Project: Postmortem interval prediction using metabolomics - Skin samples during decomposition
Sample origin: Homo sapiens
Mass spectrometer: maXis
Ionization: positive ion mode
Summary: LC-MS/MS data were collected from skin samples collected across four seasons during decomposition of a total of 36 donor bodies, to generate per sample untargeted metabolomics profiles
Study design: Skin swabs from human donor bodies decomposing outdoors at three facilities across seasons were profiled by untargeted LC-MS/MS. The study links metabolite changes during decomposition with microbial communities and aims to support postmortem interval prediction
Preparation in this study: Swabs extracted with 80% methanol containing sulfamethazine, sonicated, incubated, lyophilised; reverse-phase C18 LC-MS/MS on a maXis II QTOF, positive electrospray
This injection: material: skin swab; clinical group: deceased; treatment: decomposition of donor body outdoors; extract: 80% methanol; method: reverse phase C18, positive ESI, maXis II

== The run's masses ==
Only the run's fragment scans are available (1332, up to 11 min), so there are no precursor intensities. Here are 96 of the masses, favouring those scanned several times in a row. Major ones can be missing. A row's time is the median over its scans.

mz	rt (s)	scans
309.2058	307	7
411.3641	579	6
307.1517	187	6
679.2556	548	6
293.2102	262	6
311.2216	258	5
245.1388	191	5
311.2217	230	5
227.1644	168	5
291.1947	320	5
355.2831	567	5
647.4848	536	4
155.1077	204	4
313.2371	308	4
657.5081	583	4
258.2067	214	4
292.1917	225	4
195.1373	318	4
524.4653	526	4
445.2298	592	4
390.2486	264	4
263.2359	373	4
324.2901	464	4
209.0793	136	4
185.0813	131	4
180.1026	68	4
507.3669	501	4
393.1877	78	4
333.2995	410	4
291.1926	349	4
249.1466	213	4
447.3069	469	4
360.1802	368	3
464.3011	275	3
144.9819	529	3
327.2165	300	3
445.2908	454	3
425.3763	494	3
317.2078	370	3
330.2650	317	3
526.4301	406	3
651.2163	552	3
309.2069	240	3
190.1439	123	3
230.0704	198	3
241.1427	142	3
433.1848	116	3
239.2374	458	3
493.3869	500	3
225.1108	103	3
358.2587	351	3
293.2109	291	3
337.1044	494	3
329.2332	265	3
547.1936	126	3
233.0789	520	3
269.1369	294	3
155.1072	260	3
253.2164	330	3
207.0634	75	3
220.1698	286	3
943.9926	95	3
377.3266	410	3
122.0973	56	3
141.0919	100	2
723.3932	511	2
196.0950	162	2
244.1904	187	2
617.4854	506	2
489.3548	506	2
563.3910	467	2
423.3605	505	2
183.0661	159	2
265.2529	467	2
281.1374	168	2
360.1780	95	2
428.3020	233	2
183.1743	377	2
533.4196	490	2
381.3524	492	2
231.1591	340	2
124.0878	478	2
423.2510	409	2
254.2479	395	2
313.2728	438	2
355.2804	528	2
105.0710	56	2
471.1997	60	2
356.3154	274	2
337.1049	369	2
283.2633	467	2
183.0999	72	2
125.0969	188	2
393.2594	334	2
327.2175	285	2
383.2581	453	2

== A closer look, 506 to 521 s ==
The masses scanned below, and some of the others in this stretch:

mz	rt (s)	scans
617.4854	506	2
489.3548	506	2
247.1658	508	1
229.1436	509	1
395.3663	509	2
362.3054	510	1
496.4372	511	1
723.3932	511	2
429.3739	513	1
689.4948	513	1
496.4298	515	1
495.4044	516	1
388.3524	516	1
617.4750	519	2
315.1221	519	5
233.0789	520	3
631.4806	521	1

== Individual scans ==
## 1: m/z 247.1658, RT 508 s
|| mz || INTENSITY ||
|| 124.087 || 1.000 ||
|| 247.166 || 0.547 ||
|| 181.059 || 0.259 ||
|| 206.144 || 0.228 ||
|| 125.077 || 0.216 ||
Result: Ion formula probably C12H19N6+. A better scan would help confirm this. (p = 0.90).
Peak formulas, by exact mass:
124.087 = C6H10N3+
247.166 = C12H19N6+ precursor

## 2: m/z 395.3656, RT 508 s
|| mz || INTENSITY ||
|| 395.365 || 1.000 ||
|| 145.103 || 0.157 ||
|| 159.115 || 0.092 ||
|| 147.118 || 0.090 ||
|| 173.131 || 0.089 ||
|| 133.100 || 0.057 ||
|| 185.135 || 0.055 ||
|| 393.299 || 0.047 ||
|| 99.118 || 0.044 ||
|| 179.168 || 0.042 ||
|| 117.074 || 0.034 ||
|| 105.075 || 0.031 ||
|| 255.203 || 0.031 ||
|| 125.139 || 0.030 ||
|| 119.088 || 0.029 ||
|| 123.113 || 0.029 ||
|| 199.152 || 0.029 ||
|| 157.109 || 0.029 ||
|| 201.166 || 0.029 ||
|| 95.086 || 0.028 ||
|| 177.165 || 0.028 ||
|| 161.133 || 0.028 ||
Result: Ion formula probably C29H47+.

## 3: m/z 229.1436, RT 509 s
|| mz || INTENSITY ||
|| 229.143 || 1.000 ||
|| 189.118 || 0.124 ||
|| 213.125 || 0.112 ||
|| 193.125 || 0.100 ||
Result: Ion formula probably C12H21O4+. Another ion of the same compound would help confirm this.

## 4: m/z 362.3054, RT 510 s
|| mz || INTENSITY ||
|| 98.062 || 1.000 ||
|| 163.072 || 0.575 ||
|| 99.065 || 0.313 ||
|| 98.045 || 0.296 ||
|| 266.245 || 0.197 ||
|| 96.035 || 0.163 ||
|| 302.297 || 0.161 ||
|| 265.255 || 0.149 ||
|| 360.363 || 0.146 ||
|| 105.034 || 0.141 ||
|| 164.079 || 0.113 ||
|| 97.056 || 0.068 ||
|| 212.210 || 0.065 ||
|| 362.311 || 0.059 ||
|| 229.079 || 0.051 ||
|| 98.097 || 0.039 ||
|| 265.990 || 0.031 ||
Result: Ion formula probably C23H40NO2+. A better scan would help confirm this. Much of the strong signal is not assigned to this ion.

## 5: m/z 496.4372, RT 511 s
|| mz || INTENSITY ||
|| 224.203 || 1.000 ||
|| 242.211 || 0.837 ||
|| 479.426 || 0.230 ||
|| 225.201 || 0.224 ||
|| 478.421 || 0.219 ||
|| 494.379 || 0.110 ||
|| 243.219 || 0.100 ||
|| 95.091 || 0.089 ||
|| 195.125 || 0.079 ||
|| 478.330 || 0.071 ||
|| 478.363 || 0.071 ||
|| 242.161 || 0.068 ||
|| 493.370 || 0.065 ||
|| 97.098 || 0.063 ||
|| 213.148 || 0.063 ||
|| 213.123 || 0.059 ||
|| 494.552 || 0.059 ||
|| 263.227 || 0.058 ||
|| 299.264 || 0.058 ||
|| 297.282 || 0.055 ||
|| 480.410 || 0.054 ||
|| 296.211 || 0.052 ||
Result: Ion formula probably C30H58NO4+. A better scan would help confirm this. (p = 0.82).
Peak formulas, by exact mass:
213.148 = C12H21O3+
224.203 = C14H26NO+
242.211 = C14H28NO2+
297.282 = C19H37O2+
478.421 = C30H56NO3+
480.410 = C29H54NO4+

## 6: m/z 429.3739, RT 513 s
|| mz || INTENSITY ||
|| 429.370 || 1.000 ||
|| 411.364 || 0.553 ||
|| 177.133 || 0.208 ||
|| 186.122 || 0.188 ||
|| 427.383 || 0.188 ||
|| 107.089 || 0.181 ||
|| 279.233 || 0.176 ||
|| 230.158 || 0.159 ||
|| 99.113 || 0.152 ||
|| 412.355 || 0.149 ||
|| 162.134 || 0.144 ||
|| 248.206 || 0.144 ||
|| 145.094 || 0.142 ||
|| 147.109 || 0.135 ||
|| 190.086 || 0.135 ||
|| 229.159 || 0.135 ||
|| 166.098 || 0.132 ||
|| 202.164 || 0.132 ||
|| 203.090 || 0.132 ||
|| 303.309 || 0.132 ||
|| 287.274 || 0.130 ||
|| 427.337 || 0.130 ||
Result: Ion formula probably C29H49O2+. A better scan would help confirm this. Much of the strong signal is not assigned to this ion.

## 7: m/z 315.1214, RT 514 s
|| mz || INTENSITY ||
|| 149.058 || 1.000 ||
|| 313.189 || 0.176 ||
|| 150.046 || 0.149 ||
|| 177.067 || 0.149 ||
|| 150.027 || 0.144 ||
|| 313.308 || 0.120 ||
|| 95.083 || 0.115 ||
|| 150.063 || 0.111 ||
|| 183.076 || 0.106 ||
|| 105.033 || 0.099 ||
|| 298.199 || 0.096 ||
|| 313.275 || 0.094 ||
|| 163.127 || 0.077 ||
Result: [M+H]+ of C18H18O5, probably Diethylene glycol dibenzoate, O=C(OCCOCCOC(=O)c1ccccc1)c1ccccc1. A better scan would help confirm this. (p = 0.87).
Peak formulas, by exact mass:
105.033 = C7H5O+ benzoyl
149.058 = C9H9O2+ (piece *CCOC(=O)c1ccccc1)
Structure candidates for C18H18O5 [M+H]+, most likely first:
0.87 Diethylene glycol dibenzoate, O=C(OCCOCCOC(=O)c1ccccc1)c1ccccc1
0.13 none of these

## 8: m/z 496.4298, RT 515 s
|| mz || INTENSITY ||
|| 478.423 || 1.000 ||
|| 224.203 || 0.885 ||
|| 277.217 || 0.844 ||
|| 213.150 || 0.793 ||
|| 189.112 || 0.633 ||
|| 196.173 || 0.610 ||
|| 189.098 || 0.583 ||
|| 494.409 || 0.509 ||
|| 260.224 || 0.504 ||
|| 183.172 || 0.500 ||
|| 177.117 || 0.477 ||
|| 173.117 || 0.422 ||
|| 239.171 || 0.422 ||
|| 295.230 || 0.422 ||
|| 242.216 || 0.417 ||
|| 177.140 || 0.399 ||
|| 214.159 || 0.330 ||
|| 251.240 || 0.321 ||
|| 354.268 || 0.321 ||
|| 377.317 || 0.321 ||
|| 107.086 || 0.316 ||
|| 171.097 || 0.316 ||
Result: Neutral losses: H2O to 478.423. Fragments with one fitting formula: 107.086 C8H11+.

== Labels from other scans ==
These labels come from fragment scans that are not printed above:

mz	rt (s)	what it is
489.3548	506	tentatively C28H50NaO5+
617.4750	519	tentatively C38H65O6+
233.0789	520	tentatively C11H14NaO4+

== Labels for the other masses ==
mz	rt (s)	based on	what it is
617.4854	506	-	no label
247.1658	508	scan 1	tentatively C12H19N6+
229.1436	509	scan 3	tentatively C12H21O4+
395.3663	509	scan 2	tentatively C29H47+
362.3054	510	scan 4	tentatively C23H40NO2+ (the spectrum may be mixed)
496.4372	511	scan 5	tentatively C30H58NO4+
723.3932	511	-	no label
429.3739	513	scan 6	tentatively C29H49O2+ (the spectrum may be mixed)
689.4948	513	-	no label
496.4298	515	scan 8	no label
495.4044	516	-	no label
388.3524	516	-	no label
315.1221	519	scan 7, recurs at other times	likely Diethylene glycol dibenzoate, C18H18O5 [M+H]+, usually a lab contaminant (perhaps background, or a peak's tail)
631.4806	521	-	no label